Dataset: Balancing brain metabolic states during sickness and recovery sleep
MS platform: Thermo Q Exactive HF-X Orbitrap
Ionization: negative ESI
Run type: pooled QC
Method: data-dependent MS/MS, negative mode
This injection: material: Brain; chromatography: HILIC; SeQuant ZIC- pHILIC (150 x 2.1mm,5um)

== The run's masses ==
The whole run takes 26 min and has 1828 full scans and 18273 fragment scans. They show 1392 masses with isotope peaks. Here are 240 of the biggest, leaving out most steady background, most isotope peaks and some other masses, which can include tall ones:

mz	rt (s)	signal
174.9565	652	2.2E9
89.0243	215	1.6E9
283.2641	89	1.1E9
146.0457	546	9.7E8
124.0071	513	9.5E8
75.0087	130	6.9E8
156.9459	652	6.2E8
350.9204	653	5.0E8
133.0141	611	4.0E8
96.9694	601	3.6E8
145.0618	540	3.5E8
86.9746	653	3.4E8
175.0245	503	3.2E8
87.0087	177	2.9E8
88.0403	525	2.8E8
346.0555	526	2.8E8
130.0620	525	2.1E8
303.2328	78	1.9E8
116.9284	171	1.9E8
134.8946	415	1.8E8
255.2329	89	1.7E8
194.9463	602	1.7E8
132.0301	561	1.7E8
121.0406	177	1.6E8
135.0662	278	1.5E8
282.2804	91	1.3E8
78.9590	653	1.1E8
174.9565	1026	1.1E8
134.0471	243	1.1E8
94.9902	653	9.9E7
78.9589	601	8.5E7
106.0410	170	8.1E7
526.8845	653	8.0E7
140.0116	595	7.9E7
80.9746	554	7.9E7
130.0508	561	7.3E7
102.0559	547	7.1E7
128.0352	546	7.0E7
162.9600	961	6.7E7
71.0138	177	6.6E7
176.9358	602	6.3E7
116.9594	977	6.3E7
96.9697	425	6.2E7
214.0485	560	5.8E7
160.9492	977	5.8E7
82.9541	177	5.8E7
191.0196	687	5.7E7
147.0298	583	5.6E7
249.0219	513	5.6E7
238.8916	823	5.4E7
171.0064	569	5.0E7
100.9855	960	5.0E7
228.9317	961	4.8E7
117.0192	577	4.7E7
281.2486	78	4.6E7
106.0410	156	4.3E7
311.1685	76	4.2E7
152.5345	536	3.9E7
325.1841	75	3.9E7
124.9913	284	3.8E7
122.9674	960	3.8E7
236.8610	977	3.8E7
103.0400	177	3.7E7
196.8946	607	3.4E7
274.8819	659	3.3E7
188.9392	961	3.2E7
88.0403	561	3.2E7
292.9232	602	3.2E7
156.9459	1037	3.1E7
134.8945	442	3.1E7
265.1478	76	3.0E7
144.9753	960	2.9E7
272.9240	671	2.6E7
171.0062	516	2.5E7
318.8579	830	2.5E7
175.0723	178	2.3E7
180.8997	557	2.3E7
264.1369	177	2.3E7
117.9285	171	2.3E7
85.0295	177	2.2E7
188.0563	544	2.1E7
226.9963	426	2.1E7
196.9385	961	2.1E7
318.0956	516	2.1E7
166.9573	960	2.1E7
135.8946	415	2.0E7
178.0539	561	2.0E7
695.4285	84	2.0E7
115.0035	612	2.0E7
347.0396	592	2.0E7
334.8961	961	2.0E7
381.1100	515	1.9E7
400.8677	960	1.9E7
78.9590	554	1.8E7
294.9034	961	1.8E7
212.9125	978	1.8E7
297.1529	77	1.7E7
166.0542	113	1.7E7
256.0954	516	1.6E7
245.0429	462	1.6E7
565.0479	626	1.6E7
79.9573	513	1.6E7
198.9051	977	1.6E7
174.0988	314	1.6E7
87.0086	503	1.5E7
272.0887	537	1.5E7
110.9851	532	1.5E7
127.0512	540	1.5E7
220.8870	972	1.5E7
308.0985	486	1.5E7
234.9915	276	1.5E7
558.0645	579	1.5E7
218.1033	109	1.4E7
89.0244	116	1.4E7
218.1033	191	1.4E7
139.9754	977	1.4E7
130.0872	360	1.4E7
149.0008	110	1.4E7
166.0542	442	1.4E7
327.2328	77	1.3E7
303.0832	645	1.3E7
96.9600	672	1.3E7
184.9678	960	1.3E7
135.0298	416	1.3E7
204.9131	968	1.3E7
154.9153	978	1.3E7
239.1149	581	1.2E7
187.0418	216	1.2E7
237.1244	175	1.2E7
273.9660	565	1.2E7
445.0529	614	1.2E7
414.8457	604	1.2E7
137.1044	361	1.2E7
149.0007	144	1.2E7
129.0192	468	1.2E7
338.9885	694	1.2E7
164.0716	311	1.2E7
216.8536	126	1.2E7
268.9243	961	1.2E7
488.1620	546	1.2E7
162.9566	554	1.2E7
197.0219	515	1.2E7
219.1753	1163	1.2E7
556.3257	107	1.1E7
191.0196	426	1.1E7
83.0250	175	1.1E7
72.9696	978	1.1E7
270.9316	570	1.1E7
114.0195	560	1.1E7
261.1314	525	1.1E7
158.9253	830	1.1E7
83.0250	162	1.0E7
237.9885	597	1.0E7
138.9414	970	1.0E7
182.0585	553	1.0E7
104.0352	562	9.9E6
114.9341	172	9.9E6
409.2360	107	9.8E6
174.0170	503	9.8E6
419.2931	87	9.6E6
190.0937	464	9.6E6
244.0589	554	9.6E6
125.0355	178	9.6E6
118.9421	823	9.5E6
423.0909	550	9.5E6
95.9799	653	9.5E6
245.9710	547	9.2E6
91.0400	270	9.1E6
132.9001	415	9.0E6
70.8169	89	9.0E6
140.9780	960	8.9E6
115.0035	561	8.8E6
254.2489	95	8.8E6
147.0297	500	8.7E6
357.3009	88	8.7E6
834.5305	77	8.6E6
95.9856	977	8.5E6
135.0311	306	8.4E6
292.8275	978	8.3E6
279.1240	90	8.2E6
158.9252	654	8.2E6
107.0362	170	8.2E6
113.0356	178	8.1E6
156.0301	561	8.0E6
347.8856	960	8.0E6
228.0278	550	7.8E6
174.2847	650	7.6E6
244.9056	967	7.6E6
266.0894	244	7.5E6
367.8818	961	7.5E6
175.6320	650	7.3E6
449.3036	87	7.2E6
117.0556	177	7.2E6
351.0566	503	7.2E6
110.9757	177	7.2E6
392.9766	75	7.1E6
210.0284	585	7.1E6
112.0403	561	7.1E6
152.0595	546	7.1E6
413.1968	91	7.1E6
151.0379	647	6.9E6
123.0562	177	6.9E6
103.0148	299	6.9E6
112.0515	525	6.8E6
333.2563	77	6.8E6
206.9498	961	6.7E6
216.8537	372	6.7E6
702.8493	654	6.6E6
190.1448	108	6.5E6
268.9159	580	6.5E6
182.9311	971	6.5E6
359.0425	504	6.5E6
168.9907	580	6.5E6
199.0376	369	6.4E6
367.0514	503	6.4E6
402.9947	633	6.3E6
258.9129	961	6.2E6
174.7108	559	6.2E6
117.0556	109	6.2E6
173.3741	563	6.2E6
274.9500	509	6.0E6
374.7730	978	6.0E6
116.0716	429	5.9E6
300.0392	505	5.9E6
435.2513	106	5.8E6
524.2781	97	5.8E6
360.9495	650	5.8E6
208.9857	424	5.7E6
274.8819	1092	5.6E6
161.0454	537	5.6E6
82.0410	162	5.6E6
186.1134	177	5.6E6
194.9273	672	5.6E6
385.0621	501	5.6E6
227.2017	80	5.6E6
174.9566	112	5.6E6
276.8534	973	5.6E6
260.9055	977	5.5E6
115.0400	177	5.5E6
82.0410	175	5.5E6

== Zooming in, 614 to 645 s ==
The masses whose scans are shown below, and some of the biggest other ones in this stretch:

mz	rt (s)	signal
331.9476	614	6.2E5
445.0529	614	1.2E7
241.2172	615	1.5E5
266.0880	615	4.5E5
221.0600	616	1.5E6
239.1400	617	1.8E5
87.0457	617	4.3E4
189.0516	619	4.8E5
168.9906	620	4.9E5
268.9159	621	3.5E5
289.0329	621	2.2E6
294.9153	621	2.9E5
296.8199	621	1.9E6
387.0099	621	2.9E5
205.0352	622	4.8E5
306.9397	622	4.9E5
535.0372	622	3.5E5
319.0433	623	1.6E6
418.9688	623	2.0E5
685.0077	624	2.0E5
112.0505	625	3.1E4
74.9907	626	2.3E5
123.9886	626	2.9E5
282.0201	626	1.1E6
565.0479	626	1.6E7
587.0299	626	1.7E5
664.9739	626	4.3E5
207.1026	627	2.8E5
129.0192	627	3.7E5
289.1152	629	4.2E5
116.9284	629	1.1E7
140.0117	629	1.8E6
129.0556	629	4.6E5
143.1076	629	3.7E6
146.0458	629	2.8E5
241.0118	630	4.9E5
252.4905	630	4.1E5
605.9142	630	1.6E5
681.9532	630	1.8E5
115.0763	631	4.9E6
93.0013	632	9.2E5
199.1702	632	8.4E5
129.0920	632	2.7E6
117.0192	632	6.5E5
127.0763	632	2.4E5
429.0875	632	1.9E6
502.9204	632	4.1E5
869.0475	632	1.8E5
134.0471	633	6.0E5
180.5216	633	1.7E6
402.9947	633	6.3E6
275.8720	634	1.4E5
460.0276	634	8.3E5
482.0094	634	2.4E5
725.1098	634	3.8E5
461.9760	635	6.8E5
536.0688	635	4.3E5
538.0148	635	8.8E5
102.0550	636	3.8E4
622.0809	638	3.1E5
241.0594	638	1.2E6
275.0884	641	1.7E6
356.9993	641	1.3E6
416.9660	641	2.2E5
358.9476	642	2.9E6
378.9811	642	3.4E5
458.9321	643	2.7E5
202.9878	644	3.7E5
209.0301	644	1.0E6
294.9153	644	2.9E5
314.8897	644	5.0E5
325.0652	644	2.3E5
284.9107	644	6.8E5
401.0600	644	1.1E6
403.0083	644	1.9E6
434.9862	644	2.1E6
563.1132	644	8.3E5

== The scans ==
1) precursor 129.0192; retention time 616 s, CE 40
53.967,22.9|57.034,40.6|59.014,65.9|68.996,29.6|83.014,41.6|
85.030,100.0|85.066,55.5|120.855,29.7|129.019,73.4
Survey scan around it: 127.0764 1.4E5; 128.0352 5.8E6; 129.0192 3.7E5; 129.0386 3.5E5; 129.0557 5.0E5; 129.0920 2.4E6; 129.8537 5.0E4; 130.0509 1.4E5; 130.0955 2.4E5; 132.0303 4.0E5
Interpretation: Ion formula C5H5O4-; adduct and structure open. Estimated probability 1.00.
Fragment ions: 129.019 = precursor; 85.030 = C4H5O2- loss of CO2; 83.014 = C4H3O2- loss of CH2O2; 59.014 = C2H3O2- loss of C3H2O2; 57.034 = C3H5O- loss of C2O3

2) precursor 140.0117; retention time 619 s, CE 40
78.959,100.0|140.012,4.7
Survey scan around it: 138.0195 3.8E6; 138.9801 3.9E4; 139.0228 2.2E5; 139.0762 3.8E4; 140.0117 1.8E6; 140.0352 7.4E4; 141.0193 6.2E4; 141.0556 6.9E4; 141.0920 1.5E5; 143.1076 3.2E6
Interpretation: [M-H]- of C2H8NO4P: Ethanolamine phosphate, NCCOP(=O)(O)O. Estimated probability 0.90. Class: Organic phosphoric acids and derivatives.
Fragment ions: 140.012 = precursor; 78.959 = O3P- metaphosphate
Candidates for C2H8NO4P [M-H]-, with the chance of each: Ethanolamine phosphate, NCCOP(=O)(O)O 0.90; other 0.10

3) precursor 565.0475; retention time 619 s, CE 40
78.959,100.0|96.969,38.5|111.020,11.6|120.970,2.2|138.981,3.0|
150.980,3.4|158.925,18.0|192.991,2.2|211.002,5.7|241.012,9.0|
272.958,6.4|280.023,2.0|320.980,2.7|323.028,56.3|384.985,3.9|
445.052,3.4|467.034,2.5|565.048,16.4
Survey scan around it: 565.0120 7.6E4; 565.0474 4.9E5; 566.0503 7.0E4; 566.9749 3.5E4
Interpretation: Uridine diphosphate glucose, C15H24N2O17P2, [M-H]-, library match (level 2). SMILES O=c1ccn(C2OC(COP(=O)(O)OP(=O)(O)OC3OC(CO)C(O)C(O)C3O)C(O)C2O)c(=O)[nH]1 No standard was run, so an isomer is possible. Belongs to Pyrimidine nucleotides.
Fragment ions: 565.048 = precursor; 323.028 = C9H12N2O9P-; 280.023 = C8H11NO8P-; 241.012 = C6H10O8P-; 211.002 = C5H8O7P-; 192.991 = C5H6O6P-; 150.980 = C3H4O5P-; 138.981 = C2H4O5P-; 120.970 = C2H2O4P-; 111.020 = C4H3N2O2-; 96.969 = H2O4P-; 78.959 = O3P-

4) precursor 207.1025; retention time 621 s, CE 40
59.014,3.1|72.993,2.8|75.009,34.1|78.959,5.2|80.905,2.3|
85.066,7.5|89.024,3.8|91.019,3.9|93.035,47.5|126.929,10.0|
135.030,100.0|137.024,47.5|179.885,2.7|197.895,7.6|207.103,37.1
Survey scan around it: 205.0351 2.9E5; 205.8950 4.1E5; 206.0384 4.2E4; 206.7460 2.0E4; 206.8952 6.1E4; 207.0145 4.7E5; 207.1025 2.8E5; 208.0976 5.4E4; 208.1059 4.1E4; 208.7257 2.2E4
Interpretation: Ion C12H15O3-, likely [M-H]- of C12H16O3; structure open. Estimated probability 0.90. The spectrum may be mixed.
Fragment ions: 207.103 = precursor; 137.024 = C7H5O3- loss of C5H10; 93.035 = C6H5O-; 85.066 = C5H9O-; 75.009 = C2H3O3-
Candidates for C12H16O3 [M-H]-, with the chance of each: Isoamyl salicylate, CC(C)CCOC(=O)c1ccccc1O 0.38; Amyl salicylate, CCCCCOC(=O)c1ccccc1O 0.24; pentan-3-yl 2-hydroxybenzoate, CCC(CC)OC(=O)c1ccccc1O 0.06; other 0.32

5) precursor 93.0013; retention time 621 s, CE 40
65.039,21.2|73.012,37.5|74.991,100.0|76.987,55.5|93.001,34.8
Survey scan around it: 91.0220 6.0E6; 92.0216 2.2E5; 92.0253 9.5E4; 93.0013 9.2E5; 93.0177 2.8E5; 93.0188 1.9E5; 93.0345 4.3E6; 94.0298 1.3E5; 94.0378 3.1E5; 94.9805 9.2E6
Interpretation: Tentative composition C2H5O2S-. This ion alone may not settle the call. The spectrum may be mixed.

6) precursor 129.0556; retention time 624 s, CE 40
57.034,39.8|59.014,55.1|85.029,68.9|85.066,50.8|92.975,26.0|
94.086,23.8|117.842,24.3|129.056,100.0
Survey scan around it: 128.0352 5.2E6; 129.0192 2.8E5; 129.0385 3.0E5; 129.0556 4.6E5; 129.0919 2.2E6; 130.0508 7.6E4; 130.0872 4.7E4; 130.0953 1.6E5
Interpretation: Ion formula C6H9O3-; adduct and structure open. Estimated probability 1.00.
Fragment ions: 129.056 = precursor; 85.066 = C5H9O- loss of CO2; 85.029 = C4H5O2- loss of C2H4O; 59.014 = C2H3O2- loss of C4H6O; 57.034 = C3H5O- loss of C3H4O2

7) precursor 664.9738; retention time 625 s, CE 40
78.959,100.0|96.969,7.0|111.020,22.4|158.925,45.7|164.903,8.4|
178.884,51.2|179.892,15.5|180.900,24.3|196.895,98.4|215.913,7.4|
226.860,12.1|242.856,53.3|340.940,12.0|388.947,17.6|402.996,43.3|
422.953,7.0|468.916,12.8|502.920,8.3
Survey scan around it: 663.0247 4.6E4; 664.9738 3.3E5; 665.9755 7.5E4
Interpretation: Likely inorganic or metal-containing ion. Estimated probability 0.80.

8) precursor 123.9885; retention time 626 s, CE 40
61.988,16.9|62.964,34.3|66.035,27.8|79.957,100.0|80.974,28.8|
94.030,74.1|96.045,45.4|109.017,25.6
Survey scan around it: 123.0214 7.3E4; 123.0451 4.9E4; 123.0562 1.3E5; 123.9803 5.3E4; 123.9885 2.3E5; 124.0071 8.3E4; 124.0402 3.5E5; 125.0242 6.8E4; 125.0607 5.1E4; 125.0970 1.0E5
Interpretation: Likely inorganic or metal-containing ion. This scan alone may not settle the call. Estimated probability 0.78. The spectrum may be mixed.

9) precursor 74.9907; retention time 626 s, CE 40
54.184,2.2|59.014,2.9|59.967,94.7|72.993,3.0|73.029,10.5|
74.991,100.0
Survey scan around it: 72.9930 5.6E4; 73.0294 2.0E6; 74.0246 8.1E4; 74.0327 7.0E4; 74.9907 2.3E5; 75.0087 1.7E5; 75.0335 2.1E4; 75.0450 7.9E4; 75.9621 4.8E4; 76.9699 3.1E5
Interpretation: Ion C2H3OS-, likely [M-H]- of C2H4OS; structure open. Estimated probability 0.88. The spectrum may be mixed.
Candidates for C2H4OS [M-H]-, with the chance of each: Thioacetic acid, CC(=O)S 0.43; other 0.57

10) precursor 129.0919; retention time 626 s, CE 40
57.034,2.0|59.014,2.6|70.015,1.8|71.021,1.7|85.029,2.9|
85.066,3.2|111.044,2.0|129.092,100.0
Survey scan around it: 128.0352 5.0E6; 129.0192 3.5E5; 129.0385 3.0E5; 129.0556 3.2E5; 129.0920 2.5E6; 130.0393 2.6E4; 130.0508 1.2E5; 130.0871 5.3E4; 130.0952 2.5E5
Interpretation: Ion C7H13O2-, likely [M-H]- of C7H14O2; structure open. Estimated probability 0.94.
Fragment ions: 129.092 = precursor; 85.066 = C5H9O- loss of C2H4O; 85.029 = C4H5O2- loss of C3H8; 59.014 = C2H3O2- loss of C5H10; 57.034 = C3H5O- loss of C4H8O

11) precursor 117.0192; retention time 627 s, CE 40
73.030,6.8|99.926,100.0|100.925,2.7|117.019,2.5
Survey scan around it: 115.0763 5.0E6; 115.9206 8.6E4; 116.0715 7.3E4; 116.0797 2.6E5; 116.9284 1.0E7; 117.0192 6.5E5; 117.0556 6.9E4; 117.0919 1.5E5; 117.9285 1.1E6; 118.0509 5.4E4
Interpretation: Ion formula C4H5O4-; adduct and structure open. The spectrum may be mixed.

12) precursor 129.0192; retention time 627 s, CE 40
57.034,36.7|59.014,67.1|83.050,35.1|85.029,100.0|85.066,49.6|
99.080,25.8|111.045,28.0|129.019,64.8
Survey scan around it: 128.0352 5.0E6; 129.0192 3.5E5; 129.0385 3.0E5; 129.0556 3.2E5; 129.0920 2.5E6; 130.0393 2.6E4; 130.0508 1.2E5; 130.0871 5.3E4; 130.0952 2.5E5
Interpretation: Ion formula C5H5O4-; adduct and structure open. Estimated probability 1.00.
Fragment ions: 129.019 = precursor; 85.029 = C4H5O2- loss of CO2; 59.014 = C2H3O2- loss of C3H2O2; 57.034 = C3H5O- loss of C2O3

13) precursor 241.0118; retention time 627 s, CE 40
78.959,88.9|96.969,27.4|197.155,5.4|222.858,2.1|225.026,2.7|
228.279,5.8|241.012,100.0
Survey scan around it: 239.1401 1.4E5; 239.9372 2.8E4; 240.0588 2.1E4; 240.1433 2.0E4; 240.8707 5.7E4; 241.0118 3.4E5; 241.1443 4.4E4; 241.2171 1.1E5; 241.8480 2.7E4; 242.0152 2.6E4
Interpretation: Ion formula C6H10O8P-; adduct and structure open. Possibly formed in the source. Estimated probability 0.99.
Fragment ions: 241.012 = precursor; 96.969 = H2O4P-; 78.959 = O3P-

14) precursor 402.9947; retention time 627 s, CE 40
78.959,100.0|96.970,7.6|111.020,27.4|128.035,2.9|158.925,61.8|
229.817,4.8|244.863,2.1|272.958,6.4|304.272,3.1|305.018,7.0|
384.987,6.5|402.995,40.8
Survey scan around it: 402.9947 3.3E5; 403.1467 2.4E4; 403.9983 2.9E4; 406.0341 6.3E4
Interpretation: Neutral formula C9H14N2O12P2 ([M-H]-); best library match Uridine 5'-diphosphate, SMILES O=c1ccn(C2OC(COP(=O)(O)OP(=O)(O)O)C(O)C2O)c(=O)[nH]1.
Fragment ions: 402.995 = precursor; 305.018 = C9H10N2O8P- from *P(=O)(O)OCC1OC(n2ccc(=O)[nH]c2=O)C(O)C1O; 111.020 = C4H3N2O2- from *n1ccc(=O)[nH]c1=O; 96.970 = H2O4P- dihydrogen phosphate; 78.959 = O3P- metaphosphate

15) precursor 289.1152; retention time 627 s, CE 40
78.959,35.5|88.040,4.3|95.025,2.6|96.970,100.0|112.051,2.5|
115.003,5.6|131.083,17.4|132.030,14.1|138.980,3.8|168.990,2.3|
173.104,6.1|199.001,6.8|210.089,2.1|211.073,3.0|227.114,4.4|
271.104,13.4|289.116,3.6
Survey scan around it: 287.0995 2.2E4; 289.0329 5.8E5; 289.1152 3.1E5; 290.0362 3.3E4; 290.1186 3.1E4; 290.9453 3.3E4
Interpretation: [M-H]- of C10H18N4O6, probably Argininosuccinic acid, N=C(NCCCC(N)C(=O)O)NC(CC(=O)O)C(=O)O. Much of the strong signal is not assigned to this ion. The spectrum may be mixed.

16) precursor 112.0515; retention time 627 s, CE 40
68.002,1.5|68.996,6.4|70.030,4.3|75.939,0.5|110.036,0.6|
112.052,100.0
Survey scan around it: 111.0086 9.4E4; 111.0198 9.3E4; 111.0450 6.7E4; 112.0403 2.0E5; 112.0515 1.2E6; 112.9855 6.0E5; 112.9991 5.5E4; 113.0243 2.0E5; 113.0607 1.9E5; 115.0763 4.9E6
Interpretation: Ion formula C4H6N3O-; adduct and structure open.

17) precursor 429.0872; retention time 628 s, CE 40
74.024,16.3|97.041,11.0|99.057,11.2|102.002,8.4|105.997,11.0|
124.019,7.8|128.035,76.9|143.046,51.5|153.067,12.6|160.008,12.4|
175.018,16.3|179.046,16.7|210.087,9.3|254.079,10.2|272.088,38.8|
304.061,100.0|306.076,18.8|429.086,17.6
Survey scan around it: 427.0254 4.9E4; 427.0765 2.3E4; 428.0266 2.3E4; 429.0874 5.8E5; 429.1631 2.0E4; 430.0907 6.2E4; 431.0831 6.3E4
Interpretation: Candidate ion formulas, none certain: C19H17N4O6S-, score 0.63. If right, neutral C19H18N4O6S, [M-H]-. Under C19H17N4O6S-: fragments: 254.079 C10H12N3O5-, 179.046 C8H7N2O3-, 160.008 C5H6NO3S-, 153.067 C7H9N2O2-, 143.046 C5H7N2O3-, 128.035 C5H6NO3-, 105.997 C2H4NO2S-, 102.002 C3H4NOS-, 99.057 C4H7N2O-, 97.041 C4H5N2O-, 74.024 C2H4NO2-.

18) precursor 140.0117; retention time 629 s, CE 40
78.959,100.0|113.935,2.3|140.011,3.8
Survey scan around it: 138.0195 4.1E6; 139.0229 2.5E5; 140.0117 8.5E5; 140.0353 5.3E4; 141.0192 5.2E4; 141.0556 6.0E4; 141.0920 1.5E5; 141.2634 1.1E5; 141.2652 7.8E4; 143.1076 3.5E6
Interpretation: [M-H]- of C2H8NO4P: Ethanolamine phosphate, NCCOP(=O)(O)O. Estimated probability 0.90. Class: Organic phosphoric acids and derivatives.
Fragment ions: 140.011 = precursor; 78.959 = O3P- metaphosphate
Candidates for C2H8NO4P [M-H]-, with the chance of each: Ethanolamine phosphate, NCCOP(=O)(O)O 0.90; other 0.10

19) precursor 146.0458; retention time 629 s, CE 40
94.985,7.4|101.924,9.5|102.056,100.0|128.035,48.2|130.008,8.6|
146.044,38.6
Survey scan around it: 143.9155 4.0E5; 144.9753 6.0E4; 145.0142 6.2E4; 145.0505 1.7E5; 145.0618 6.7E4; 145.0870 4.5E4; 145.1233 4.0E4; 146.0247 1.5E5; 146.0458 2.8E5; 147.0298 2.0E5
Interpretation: Ion formula C5H8NO4-; adduct and structure open. Estimated probability 1.00. Class: Carboxylic acids and derivatives.
Fragment ions: 146.044 = precursor; 128.035 = C5H6NO3- loss of H2O; 102.056 = C4H8NO2- loss of CO2

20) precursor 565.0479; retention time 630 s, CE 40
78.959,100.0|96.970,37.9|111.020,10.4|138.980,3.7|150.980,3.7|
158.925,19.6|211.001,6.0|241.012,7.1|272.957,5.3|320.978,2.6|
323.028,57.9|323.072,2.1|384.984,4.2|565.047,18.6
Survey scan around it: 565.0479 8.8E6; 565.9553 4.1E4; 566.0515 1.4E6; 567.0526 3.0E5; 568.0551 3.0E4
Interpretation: C15H24N2O17P2, seen as [M-H]-. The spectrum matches Uridine diphosphate glucose, O=c1ccn(C2OC(COP(=O)(O)OP(=O)(O)OC3OC(CO)C(O)C(O)C3O)C(O)C2O)c(=O)[nH]1 (MSI level 2). Isomers are not excluded. Class: Pyrimidine nucleotides.
Fragment ions: 565.047 = precursor; 384.984 = C9H11N2O11P2-; 323.028 = C9H12N2O9P-; 320.978 = C6H11O11P2-; 241.012 = C6H10O8P-; 211.001 = C5H8O7P-; 150.980 = C3H4O5P-; 138.980 = C2H4O5P-; 111.020 = C4H3N2O2-; 96.970 = H2O4P-; 78.959 = O3P-

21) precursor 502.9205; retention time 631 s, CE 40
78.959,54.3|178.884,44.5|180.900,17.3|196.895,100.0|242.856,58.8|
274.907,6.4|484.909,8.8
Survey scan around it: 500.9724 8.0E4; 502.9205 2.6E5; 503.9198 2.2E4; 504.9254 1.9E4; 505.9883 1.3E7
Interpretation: Likely inorganic or metal-containing ion. Estimated probability 0.80.

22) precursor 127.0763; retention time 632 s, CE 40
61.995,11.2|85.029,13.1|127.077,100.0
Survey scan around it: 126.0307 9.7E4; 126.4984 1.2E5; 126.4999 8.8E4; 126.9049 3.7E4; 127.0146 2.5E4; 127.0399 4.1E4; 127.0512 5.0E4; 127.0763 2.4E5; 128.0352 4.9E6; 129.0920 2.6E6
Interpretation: Ion formula C7H11O2-; adduct and structure open. Possibly formed in the source. Estimated probability 0.95.
Fragment ions: 127.077 = precursor; 85.029 = C4H5O2- loss of C3H6

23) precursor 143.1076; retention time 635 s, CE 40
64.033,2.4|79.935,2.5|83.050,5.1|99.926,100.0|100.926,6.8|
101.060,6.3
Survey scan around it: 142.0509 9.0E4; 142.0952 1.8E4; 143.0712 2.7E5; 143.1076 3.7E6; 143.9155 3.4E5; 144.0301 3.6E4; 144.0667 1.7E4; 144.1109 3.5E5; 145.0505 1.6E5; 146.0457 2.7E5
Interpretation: Ion C8H15O2-, likely [M-H]- of C8H16O2; structure open. Much of the strong signal is not assigned to this ion.

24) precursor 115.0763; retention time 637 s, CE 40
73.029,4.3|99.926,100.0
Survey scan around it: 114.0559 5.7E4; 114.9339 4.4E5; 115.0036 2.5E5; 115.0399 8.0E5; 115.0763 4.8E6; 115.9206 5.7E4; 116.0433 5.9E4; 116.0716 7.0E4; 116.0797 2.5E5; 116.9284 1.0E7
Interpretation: Tentative composition C6H11O2-. Much of the strong signal is not assigned to this ion.

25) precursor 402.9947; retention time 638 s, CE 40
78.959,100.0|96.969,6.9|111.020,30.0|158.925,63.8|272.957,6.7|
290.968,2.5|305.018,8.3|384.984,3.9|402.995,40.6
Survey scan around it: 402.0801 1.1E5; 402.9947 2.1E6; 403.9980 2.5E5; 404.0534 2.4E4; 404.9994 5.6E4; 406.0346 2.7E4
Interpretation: [M-H]-, C9H14N2O12P2, O=c1ccn(C2OC(COP(=O)(O)OP(=O)(O)O)C(O)C2O)c(=O)[nH]1, Uridine 5'-diphosphate [level 2]. Belongs to Pyrimidine nucleotides.
Fragment ions: 402.995 = precursor; 384.984 = C9H11N2O11P2- loss of H2O; 305.018 = C9H10N2O8P- from *P(=O)(O)OCC1OC(n2ccc(=O)[nH]c2=O)C(O)C1O; 290.968 = C5H9O10P2- from *C1OC(COP(=O)(O)OP(=O)(O)O)C(O)C1O; 272.957 = C5H7O9P2-; 111.020 = C4H3N2O2- from *n1ccc(=O)[nH]c1=O; 96.969 = H2O4P- dihydrogen phosphate; 78.959 = O3P- metaphosphate

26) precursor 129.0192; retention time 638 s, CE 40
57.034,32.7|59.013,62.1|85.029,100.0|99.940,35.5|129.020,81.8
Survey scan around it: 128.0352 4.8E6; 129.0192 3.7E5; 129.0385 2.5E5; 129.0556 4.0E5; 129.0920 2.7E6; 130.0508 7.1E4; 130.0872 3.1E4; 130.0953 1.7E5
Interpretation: Ion formula C5H5O4-; adduct and structure open. Estimated probability 1.00.
Fragment ions: 129.020 = precursor; 85.029 = C4H5O2- loss of CO2; 59.013 = C2H3O2- loss of C3H2O2; 57.034 = C3H5O- loss of C2O3

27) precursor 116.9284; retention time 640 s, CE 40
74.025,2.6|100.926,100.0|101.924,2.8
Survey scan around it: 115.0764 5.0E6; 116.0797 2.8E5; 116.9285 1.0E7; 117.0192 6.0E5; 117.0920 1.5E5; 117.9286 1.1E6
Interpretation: Likely inorganic or metal-containing ion. Estimated probability 0.80.

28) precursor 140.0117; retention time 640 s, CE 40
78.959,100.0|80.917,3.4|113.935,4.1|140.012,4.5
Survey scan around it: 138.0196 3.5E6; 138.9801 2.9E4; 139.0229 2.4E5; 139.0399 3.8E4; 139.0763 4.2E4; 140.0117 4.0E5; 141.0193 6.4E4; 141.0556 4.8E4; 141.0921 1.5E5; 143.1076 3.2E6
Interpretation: Ion C2H7NO4P-, likely [M-H]- of C2H8NO4P; structure open. Estimated probability 0.97.
Fragment ions: 140.012 = precursor; 78.959 = O3P- loss of C2H7NO
Candidates for C2H8NO4P [M-H]-, with the chance of each: Ethanolamine phosphate, NCCOP(=O)(O)O 0.47; [methoxy(methyl)amino]phosphonic acid, CON(C)P(=O)(O)O 0.06; aminomethoxymethylphosphonic acid, NCOCP(=O)(O)O 0.03; other 0.44

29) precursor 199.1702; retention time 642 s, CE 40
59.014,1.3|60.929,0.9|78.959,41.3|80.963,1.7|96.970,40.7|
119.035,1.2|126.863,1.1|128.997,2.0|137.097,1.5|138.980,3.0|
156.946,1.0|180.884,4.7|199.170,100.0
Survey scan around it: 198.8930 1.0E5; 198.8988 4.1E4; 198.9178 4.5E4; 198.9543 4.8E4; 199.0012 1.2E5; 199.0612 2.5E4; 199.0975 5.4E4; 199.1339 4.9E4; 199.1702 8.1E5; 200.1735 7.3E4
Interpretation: Tentative composition C12H23O2-.

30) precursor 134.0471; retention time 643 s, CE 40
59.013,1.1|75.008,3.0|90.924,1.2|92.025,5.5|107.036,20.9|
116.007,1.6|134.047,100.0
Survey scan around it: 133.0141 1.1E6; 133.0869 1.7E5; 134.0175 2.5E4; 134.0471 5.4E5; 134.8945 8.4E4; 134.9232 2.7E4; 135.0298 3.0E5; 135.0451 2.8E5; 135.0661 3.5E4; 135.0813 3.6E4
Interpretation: Ion formula C5H4N5-; adduct and structure open. Estimated probability 1.00.
Fragment ions: 134.047 = precursor; 107.036 = C4H3N4- loss of HCN; 92.025 = C4H2N3- loss of CH2N2

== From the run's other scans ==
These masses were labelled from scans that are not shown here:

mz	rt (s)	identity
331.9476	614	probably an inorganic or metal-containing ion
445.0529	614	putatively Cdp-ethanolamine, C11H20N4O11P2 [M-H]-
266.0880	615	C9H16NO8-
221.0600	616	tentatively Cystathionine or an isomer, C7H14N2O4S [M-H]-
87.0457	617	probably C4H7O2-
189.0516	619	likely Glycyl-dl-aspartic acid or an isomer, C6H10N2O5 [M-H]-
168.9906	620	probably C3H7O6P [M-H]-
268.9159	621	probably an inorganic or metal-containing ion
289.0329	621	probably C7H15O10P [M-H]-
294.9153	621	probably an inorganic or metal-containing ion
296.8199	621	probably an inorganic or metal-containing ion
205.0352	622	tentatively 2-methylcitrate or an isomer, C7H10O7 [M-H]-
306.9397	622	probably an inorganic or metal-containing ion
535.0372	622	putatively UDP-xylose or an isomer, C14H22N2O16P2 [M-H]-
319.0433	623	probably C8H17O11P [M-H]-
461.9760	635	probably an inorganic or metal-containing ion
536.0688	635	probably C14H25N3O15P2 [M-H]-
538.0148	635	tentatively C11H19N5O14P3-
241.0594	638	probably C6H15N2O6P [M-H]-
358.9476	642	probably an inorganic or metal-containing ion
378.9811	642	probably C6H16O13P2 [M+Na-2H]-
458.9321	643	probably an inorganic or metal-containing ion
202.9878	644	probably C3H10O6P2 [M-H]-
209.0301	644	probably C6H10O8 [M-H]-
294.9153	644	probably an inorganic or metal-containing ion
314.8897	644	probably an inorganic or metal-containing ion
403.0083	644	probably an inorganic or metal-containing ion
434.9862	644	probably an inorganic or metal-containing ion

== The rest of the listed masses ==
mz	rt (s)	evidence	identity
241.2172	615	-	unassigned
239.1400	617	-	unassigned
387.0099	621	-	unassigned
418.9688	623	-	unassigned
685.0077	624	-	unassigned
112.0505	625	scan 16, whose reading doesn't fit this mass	unassigned
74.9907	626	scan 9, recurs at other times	probably C2H4OS [M-H]- (the spectrum may be mixed) (perhaps background, or a peak's tail)
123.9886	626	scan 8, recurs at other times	probably an inorganic or metal-containing ion (perhaps background, or a peak's tail)
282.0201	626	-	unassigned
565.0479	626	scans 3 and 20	putatively Uridine diphosphate glucose or an isomer, C15H24N2O17P2 [M-H]-
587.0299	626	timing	probably [M+Na-2H]- of the molecule that gives 565.0479 (putatively Uridine diphosphate glucose or an isomer)
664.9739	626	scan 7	probably an inorganic or metal-containing ion
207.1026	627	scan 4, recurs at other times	probably C12H16O3 [M-H]- (the spectrum may be mixed) (perhaps background, or a peak's tail)
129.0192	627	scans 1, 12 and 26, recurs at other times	C5H5O4- (perhaps background, or a peak's tail)
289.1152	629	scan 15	likely Argininosuccinic acid, C10H18N4O6 [M-H]- (the spectrum may be mixed)
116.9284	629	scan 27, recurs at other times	probably an inorganic or metal-containing ion (perhaps background, or a peak's tail)
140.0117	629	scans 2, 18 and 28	Ethanolamine phosphate, C2H8NO4P [M-H]-
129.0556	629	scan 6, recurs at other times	C6H9O3- (perhaps background, or a peak's tail)
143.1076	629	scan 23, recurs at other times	probably C8H16O2 [M-H]- (the spectrum may be mixed) (perhaps background, or a peak's tail)
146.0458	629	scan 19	C5H8NO4-
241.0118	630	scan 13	C6H10O8P-
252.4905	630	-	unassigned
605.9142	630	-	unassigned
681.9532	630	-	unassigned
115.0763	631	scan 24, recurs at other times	tentatively C6H11O2- (the spectrum may be mixed) (perhaps background, or a peak's tail)
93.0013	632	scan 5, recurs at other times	tentatively C2H5O2S- (the spectrum may be mixed) (perhaps background, or a peak's tail)
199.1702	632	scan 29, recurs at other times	tentatively C12H23O2- (perhaps background, or a peak's tail)
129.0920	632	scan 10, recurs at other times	probably C7H14O2 [M-H]- (perhaps background, or a peak's tail)
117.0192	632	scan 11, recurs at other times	probably C4H5O4- (the spectrum may be mixed) (perhaps background, or a peak's tail)
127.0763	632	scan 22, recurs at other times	probably C7H11O2- (perhaps background, or a peak's tail)
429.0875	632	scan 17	unassigned
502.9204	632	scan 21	probably an inorganic or metal-containing ion
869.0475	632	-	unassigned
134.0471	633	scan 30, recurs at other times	C5H4N5- (perhaps background, or a peak's tail)
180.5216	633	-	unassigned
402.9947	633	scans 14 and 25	putatively Uridine 5'-diphosphate, C9H14N2O12P2 [M-H]-
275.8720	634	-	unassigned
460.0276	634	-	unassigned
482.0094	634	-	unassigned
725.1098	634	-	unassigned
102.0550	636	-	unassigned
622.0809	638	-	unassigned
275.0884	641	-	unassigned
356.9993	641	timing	probably [M-H]- of the molecule that gives 378.9811 (C6H16O13P2)
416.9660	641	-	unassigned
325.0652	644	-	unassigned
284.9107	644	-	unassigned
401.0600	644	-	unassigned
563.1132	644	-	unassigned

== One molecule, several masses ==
- At 626 s, 2 masses probably come from one molecule, putatively Uridine diphosphate glucose or an isomer (C15H24N2O17P2): 565.0479 [M-H]- and 587.0299 [M+Na-2H]-.
- At 642 s, 2 masses probably come from one molecule, C6H16O13P2: 378.9811 [M+Na-2H]- and 356.9993 [M-H]-.